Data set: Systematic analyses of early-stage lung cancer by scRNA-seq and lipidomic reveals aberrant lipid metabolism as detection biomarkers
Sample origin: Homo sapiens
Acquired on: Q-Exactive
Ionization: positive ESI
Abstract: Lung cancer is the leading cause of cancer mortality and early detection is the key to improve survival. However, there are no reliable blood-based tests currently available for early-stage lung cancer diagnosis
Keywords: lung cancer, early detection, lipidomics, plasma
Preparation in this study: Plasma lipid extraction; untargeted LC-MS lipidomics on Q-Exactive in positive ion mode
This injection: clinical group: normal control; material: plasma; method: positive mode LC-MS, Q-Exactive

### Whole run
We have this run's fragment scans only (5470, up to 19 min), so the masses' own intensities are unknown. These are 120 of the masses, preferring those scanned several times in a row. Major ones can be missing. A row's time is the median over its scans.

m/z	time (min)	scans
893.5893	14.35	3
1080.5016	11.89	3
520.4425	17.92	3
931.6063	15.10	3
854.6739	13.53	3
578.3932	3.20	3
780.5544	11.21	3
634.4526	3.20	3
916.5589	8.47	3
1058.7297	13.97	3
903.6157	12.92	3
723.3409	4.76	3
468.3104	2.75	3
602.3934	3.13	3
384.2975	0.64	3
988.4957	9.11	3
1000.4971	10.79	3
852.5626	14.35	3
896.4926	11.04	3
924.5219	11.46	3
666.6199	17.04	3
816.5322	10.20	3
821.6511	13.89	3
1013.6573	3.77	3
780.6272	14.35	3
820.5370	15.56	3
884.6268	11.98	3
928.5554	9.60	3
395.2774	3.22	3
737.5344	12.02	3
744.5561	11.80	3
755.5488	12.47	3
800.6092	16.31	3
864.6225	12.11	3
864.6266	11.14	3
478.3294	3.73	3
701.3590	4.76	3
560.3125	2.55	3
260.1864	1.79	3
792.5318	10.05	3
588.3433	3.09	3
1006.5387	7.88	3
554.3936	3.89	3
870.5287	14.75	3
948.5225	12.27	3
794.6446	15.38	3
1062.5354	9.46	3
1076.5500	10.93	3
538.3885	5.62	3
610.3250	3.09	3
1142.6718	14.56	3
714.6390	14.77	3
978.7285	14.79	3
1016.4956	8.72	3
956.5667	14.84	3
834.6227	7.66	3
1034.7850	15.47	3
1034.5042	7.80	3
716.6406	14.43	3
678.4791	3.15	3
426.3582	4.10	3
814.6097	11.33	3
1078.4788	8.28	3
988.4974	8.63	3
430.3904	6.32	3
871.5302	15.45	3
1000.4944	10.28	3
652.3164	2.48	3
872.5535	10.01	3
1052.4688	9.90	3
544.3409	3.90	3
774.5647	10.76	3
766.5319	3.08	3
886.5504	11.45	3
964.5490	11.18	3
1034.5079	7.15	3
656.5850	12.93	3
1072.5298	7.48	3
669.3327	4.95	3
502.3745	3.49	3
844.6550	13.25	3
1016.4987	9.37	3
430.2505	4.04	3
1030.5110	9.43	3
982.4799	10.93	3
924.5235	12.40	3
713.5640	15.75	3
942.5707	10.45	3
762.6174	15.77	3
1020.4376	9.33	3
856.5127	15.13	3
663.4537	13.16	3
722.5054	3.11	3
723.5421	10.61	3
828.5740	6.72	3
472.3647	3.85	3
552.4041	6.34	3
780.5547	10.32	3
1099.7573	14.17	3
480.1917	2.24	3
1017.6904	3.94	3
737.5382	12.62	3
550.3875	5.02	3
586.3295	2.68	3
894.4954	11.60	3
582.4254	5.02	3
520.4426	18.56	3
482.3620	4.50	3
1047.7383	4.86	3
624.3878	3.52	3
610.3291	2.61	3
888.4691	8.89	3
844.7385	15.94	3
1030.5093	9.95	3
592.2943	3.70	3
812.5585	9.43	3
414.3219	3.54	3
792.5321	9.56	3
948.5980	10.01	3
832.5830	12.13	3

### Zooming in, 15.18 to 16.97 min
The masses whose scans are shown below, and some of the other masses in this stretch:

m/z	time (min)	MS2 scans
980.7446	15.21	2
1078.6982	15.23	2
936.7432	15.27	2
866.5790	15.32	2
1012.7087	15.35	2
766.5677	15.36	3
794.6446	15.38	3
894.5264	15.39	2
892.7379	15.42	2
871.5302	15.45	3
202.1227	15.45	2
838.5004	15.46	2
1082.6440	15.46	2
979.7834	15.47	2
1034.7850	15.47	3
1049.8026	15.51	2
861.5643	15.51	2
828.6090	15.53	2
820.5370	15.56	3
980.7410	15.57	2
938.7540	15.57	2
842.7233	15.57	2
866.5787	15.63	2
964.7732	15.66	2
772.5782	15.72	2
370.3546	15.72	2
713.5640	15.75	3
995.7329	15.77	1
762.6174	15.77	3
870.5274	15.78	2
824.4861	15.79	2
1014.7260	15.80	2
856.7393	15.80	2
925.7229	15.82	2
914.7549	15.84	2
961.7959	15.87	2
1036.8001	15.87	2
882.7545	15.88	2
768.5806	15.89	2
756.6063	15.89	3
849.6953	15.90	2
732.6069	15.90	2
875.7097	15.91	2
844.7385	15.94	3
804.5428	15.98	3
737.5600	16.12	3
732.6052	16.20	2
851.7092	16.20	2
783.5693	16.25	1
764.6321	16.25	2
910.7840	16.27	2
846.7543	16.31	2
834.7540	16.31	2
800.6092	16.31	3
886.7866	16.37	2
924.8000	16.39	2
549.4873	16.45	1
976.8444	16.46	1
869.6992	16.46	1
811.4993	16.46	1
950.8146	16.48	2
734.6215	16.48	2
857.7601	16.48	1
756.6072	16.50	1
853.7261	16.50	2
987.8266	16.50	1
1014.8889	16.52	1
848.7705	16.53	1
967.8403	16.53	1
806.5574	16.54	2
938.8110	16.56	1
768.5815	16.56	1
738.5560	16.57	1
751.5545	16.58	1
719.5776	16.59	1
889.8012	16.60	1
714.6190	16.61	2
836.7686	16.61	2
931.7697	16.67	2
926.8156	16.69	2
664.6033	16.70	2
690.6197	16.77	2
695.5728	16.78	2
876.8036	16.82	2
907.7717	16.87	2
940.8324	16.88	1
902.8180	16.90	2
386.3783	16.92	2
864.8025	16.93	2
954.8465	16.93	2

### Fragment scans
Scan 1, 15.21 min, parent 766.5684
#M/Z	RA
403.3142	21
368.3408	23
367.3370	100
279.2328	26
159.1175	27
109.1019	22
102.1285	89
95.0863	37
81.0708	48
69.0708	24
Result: Low-mass fragments fit 159.1175 C12H15+, 109.1019 C8H13+, 102.1285 C6H16N+, 95.0863 C7H11+, 81.0708 C6H9+, 69.0708 C5H9+.

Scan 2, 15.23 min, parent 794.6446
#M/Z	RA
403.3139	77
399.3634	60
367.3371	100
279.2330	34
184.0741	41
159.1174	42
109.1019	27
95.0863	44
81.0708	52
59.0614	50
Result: Low-mass fragments fit 109.1019 C8H13+, 95.0863 C7H11+, 81.0708 C6H9+, 59.0614 C2H7N2+.

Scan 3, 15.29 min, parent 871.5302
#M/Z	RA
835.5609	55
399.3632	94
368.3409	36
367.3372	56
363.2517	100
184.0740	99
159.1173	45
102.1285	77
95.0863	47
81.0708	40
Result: Precursor loses HCl to 835.5609. Low-mass fragments fit 102.1285 C6H16N+, 95.0863 C7H11+, 81.0708 C6H9+.

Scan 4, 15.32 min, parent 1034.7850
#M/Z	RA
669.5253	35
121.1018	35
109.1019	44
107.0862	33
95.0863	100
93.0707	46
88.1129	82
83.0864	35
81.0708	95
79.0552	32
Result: Tentative composition C67H104NO7+. Another ion of the same compound would help confirm this. (p = 0.55).
Peak formulas, by exact mass: 79.0552: C6H7+; 81.0708: C6H9+; 83.0864: C6H11+; 88.1129: C5H14N+; 93.0707: C7H9+; 95.0863: C7H11+; 107.0862: C8H11+; 109.1019: C8H13+; 121.1018: C9H13+; 669.5253: C46H69O3+

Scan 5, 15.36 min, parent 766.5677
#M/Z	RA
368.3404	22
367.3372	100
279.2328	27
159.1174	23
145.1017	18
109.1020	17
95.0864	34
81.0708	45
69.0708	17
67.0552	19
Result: Low-mass fragments fit 145.1017 C11H13+, 109.1020 C8H13+, 95.0864 C7H11+, 81.0708 C6H9+, 69.0708 C5H9+, 67.0552 C5H7+.

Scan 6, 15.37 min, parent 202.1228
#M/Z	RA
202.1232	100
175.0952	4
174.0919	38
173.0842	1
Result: [M+H]+ of C13H15NO; best candidate, uncertain: 6-ethoxy-2,4-dimethylquinoline, CCOc1ccc2nc(C)cc(C)c2c1. (p = 0.67). Class: Quinolines and derivatives.
Peak formulas, by exact mass: 174.0919: C11H12NO+; 202.1232: precursor
Chance of each structure for C13H15NO [M+H]+: 6-ethoxy-2,4-dimethylquinoline, CCOc1ccc2nc(C)cc(C)c2c1 (67%); none of these (33%)

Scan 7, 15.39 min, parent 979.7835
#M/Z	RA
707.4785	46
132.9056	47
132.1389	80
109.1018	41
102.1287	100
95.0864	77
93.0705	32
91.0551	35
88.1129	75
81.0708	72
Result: Low-mass fragments fit 132.1389 C7H18NO+, 109.1018 C8H13+, 102.1287 C6H16N+, 95.0864 C7H11+, 93.0705 C7H9+, 91.0551 C7H7+, 88.1129 C5H14N+, 81.0708 C6H9+. Often a marker: 91.0551 (benzyl or tropylium); isomers are possible.

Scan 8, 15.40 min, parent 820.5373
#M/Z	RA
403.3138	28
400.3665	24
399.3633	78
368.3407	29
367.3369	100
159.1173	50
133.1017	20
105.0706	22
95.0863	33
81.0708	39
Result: Low-mass fragments fit 133.1017 C10H13+, 105.0706 C8H9+, 95.0863 C7H11+, 81.0708 C6H9+.

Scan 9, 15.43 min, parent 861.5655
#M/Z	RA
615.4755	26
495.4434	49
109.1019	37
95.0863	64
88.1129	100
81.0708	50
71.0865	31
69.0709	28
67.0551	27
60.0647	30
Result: Low-mass fragments fit 109.1019 C8H13+, 95.0863 C7H11+, 88.1129 C5H14N+, 81.0708 C6H9+, 71.0865 C5H11+, 69.0709 C5H9+, 67.0551 C5H7+.

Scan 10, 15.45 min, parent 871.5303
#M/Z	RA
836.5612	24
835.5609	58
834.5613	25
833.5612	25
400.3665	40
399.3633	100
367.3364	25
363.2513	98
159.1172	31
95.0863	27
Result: Precursor loses HCl to 835.5609. Low-mass fragments fit 95.0863 C7H11+.

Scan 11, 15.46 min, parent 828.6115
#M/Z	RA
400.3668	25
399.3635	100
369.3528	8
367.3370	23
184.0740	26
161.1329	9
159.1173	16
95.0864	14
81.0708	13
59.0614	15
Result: Low-mass fragments fit 95.0864 C7H11+, 81.0708 C6H9+, 59.0614 C2H7N2+.

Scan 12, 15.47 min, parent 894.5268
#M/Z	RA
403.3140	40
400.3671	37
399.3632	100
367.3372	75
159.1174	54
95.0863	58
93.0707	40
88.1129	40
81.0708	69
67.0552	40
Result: Low-mass fragments fit 159.1174 C12H15+, 95.0863 C7H11+, 93.0707 C7H9+, 88.1129 C5H14N+, 81.0708 C6H9+, 67.0552 C5H7+.

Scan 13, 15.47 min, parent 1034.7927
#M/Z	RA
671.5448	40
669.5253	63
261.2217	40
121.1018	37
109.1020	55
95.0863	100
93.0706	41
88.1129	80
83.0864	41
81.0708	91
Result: Low-mass fragments fit 121.1018 C9H13+, 109.1020 C8H13+, 95.0863 C7H11+, 93.0706 C7H9+, 88.1129 C5H14N+, 83.0864 C6H11+, 81.0708 C6H9+.

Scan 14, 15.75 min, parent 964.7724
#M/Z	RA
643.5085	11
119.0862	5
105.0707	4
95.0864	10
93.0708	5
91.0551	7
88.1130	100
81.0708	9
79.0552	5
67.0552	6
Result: Low-mass fragments fit 95.0864 C7H11+, 91.0551 C7H7+, 88.1130 C5H14N+, 81.0708 C6H9+, 67.0552 C5H7+.

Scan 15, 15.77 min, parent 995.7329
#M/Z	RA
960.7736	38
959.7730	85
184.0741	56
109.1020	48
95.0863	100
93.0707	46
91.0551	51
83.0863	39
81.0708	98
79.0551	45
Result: Low-mass fragments fit 109.1020 C8H13+, 95.0863 C7H11+, 93.0707 C7H9+, 91.0551 C7H7+, 83.0863 C6H11+, 81.0708 C6H9+, 79.0551 C6H7+. Often a marker: 91.0551 (benzyl or tropylium); isomers are possible.

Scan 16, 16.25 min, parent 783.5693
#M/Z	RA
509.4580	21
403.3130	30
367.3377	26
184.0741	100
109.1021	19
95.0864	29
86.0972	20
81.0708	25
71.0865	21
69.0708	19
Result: Low-mass fragments fit 109.1021 C8H13+, 95.0864 C7H11+, 86.0972 C5H12N+, 81.0708 C6H9+, 71.0865 C5H11+, 69.0708 C5H9+.

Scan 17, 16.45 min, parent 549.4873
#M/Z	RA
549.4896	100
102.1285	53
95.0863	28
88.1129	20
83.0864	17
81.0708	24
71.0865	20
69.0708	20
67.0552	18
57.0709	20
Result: Composition C35H65O4+; not identified further. (p = 1.00). Class: Glycerolipids.
Peak formulas, by exact mass: 57.0709: C4H9+; 67.0552: C5H7+; 69.0708: C5H9+; 71.0865: C5H11+; 81.0708: C6H9+; 83.0864: C6H11+; 95.0863: C7H11+; 549.4896: precursor

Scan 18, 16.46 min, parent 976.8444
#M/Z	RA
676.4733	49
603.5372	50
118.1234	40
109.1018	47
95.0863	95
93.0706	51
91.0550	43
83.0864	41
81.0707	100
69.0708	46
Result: Tentative composition C63H110NO6+. (p = 0.74).
Peak formulas, by exact mass: 69.0708: C5H9+; 81.0707: C6H9+; 83.0864: C6H11+; 91.0550: C7H7+; 93.0706: C7H9+; 95.0863: C7H11+; 109.1018: C8H13+; 603.5372: C39H71O4+

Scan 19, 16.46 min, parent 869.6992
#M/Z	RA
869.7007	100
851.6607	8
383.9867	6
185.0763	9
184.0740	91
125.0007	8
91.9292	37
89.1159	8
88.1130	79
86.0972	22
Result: Low-mass fragments fit 88.1130 C5H14N+, 86.0972 C5H12N+.

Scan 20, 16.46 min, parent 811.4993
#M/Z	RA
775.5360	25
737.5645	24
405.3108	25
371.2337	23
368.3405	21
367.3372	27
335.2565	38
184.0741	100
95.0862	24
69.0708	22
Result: Low-mass fragments fit 95.0862 C7H11+, 69.0708 C5H9+.

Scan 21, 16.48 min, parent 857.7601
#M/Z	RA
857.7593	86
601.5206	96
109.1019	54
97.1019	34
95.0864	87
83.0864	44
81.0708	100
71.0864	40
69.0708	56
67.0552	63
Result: Likely formula C55H100O6 ([M+H]+, ion C55H101O6+). (p = 0.84).
Peak formulas, by exact mass: 67.0552: C5H7+; 69.0708: C5H9+; 71.0864: C5H11+; 81.0708: C6H9+; 83.0864: C6H11+; 95.0864: C7H11+; 97.1019: C7H13+; 109.1019: C8H13+; 601.5206: C39H69O4+; 857.7593: precursor

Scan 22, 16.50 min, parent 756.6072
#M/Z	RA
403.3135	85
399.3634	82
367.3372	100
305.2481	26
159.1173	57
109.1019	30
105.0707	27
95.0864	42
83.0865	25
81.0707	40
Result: Low-mass fragments fit 109.1019 C8H13+, 105.0707 C8H9+, 95.0864 C7H11+, 83.0865 C6H11+, 81.0707 C6H9+. Candidate ion formulas, none certain: C47H83NO4P+, score 0.09.

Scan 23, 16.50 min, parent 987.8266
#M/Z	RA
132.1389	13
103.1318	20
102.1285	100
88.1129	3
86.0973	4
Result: Low-mass fragments fit 132.1389 C7H18NO+, 102.1285 C6H16N+.

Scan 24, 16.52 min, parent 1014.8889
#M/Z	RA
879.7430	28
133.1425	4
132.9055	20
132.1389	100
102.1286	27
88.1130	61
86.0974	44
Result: Low-mass fragments fit 132.1389 C7H18NO+, 102.1286 C6H16N+, 88.1130 C5H14N+, 86.0974 C5H12N+. Often a marker: 86.0974 (leucine or isoleucine immonium); isomers are possible.

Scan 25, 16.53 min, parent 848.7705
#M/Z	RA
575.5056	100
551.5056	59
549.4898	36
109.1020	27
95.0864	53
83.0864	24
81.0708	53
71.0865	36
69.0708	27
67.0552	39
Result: Lipid: TG 50:2 (C53H98O6, [M+NH4]+). Only the total of carbons and double bonds is known.
Peak formulas, by exact mass: 67.0552: C5H7+; 69.0708: C5H9+; 71.0865: C5H11+; 81.0708: C6H9+; 83.0864: C6H11+; 95.0864: C7H11+; 109.1020: C8H13+; 549.4898: C35H65O4+; 551.5056: C35H67O4+; 575.5056: C37H67O4+

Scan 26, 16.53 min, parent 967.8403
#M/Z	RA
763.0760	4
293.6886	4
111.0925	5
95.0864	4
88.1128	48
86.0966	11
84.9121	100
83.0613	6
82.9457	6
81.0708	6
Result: Tentative composition C61H111N2O6+. Another ion of the same compound would help confirm this. Much of the strong signal is not assigned to this ion.

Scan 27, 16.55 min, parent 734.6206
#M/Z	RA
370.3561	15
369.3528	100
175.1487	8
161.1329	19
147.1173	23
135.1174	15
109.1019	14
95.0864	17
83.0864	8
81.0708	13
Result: Low-mass fragments fit 135.1174 C10H15+, 109.1019 C8H13+, 95.0864 C7H11+, 83.0864 C6H11+, 81.0708 C6H9+.

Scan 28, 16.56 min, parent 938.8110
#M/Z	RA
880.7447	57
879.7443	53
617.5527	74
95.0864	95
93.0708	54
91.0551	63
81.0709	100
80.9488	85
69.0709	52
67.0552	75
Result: Tentative composition C60H108NO6+. (p = 0.58).
Peak formulas, by exact mass: 67.0552: C5H7+; 69.0709: C5H9+; 81.0709: C6H9+; 91.0551: C7H7+; 93.0708: C7H9+; 95.0864: C7H11+; 617.5527: C40H73O4+; 879.7443: C57H99O6+; 880.7447: C56H98NO6+

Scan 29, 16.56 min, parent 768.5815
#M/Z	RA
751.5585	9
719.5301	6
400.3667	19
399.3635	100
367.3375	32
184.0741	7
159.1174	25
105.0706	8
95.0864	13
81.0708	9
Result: Low-mass fragments fit 159.1174 C12H15+, 105.0706 C8H9+, 95.0864 C7H11+, 81.0708 C6H9+.

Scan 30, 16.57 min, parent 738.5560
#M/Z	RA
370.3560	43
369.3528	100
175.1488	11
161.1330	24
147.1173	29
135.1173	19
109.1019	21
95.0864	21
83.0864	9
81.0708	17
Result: Low-mass fragments fit 135.1173 C10H15+, 109.1019 C8H13+, 95.0864 C7H11+, 83.0864 C6H11+, 81.0708 C6H9+.

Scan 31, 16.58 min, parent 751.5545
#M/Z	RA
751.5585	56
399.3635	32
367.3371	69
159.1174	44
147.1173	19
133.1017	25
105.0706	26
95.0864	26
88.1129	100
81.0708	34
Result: Low-mass fragments fit 159.1174 C12H15+, 133.1017 C10H13+, 105.0706 C8H9+, 95.0864 C7H11+, 88.1129 C5H14N+, 81.0708 C6H9+.

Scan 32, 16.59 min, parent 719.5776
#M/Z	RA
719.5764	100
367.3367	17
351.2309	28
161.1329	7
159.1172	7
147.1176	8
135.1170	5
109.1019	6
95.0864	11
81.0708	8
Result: Probably CE 22:6, C49H76O2, as [M+Na]+. (p = 0.80).
Peak formulas, by exact mass: 81.0708: C6H9+; 95.0864: C7H11+; 109.1019: C8H13+; 135.1170: C10H15+; 147.1176: C11H15+; 159.1172: C12H15+; 161.1329: C12H17+; 351.2309: C22H32NaO2+; 719.5764: precursor

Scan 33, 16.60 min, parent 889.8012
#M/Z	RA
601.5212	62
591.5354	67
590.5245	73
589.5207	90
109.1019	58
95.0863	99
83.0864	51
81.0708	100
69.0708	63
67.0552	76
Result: Tentative composition C56H106NO6+.

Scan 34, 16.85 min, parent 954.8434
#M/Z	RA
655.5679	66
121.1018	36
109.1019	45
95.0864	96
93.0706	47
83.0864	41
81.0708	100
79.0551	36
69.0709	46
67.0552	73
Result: Likely formula C61H108O6 ([M+NH4]+, ion C61H112NO6+). (p = 0.98). Class: Glycerolipids.
Peak formulas, by exact mass: 67.0552: C5H7+; 69.0709: C5H9+; 79.0551: C6H7+; 81.0708: C6H9+; 83.0864: C6H11+; 93.0706: C7H9+; 95.0864: C7H11+; 109.1019: C8H13+; 121.1018: C9H13+; 655.5679: C43H75O4+

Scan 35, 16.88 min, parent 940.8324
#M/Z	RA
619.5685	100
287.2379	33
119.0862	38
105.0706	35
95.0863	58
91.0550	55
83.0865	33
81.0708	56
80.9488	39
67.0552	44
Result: Level 3: TG 57:5 | C60H106O6 | [M+NH4]+.
Peak formulas, by exact mass: 67.0552: C5H7+; 81.0708: C6H9+; 83.0865: C6H11+; 91.0550: C7H7+; 95.0863: C7H11+; 105.0706: C8H9+; 119.0862: C9H11+; 287.2379: C20H31O+; 619.5685: C40H75O4+

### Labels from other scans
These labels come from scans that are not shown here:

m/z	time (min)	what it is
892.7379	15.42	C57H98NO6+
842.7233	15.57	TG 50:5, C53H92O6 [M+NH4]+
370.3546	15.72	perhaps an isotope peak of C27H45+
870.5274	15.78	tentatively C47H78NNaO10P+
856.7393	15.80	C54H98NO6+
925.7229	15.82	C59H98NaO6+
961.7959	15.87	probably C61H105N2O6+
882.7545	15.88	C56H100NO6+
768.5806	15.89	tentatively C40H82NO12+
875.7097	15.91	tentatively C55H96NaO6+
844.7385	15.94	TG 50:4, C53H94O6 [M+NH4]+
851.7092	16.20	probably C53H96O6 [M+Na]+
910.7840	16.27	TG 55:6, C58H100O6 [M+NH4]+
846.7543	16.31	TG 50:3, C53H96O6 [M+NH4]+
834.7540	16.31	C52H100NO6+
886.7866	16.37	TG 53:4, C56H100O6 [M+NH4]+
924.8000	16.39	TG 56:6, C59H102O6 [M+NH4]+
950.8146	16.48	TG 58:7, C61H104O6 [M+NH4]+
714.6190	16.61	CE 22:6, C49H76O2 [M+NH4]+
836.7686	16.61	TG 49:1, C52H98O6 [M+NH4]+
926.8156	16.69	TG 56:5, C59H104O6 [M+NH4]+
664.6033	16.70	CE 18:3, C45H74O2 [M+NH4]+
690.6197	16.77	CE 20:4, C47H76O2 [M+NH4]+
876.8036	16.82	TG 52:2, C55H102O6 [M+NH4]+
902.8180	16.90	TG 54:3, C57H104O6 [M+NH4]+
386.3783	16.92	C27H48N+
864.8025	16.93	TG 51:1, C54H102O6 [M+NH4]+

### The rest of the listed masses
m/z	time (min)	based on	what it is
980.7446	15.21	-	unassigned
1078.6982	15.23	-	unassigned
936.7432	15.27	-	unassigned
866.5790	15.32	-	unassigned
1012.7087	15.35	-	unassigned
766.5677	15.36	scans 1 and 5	unassigned
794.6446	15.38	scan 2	unassigned
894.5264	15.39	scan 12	unassigned
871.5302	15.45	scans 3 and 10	unassigned
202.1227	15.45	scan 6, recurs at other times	tentatively 6-ethoxy-2,4-dimethylquinoline, C13H15NO [M+H]+ (perhaps background, or a peak's tail)
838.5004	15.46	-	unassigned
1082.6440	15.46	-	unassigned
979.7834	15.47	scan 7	unassigned
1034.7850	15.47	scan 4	tentatively C67H104NO7+
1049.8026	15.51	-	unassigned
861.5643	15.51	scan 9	unassigned
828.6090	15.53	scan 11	unassigned
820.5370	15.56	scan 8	unassigned
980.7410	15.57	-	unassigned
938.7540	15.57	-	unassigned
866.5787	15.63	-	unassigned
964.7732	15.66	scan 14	unassigned
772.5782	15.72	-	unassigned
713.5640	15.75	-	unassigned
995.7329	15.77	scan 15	unassigned
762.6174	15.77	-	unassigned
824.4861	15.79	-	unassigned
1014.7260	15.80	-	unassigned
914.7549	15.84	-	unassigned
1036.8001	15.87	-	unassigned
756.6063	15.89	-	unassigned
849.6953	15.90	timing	probably [M+Na]+ of the molecule that gives 844.7385 (TG 50:4)
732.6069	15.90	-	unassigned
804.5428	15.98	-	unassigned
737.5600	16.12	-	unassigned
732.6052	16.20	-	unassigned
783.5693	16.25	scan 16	unassigned
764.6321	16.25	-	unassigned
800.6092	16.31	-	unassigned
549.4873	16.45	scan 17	C35H65O4+
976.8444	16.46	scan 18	tentatively C63H110NO6+
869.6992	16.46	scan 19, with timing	probably [M+K]+ of the molecule that gives 848.7705 (TG 50:2)
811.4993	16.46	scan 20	unassigned
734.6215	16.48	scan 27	unassigned
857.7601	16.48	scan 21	probably C55H100O6 [M+H]+
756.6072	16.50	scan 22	unassigned
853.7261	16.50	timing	probably [M+Na]+ of the molecule that gives 848.7705 (TG 50:2)
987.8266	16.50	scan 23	unassigned
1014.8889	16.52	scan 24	unassigned
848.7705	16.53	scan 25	TG 50:2, C53H98O6 [M+NH4]+
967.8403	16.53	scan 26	tentatively C61H111N2O6+ (the spectrum may be mixed)
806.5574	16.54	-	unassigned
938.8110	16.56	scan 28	tentatively C60H108NO6+
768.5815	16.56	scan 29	unassigned
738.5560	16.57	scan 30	unassigned
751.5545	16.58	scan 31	unassigned
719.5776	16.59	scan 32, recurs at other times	likely CE 22:6, C49H76O2 [M+Na]+ (perhaps background, or a peak's tail)
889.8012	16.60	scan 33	perhaps an isotope peak of C56H106NO6+
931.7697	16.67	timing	probably [M+Na]+ of the molecule that gives 926.8156 (TG 56:5)
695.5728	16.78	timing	probably [M+Na]+ of the molecule that gives 690.6197 (CE 20:4)
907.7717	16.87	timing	probably [M+Na]+ of the molecule that gives 902.8180 (TG 54:3)
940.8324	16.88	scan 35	TG 57:5, C60H106O6 [M+NH4]+
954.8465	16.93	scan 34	probably C61H108O6 [M+NH4]+

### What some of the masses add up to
- At 15.94 min, 2 masses probably come from one molecule, TG 50:4 (C53H94O6): 844.7385 [M+NH4]+ and 849.6953 [M+Na]+.
- At 16.53 min, 3 masses probably come from one molecule, TG 50:2 (C53H98O6): 848.7705 [M+NH4]+, 853.7261 [M+Na]+ and 869.6992 [M+K]+.
- At 16.69 min, 2 masses probably come from one molecule, TG 56:5 (C59H104O6): 926.8156 [M+NH4]+ and 931.7697 [M+Na]+.
- At 16.77 min, 2 masses probably come from one molecule, CE 20:4 (C47H76O2): 690.6197 [M+NH4]+ and 695.5728 [M+Na]+.
- At 16.90 min, 2 masses probably come from one molecule, TG 54:3 (C57H104O6): 902.8180 [M+NH4]+ and 907.7717 [M+Na]+.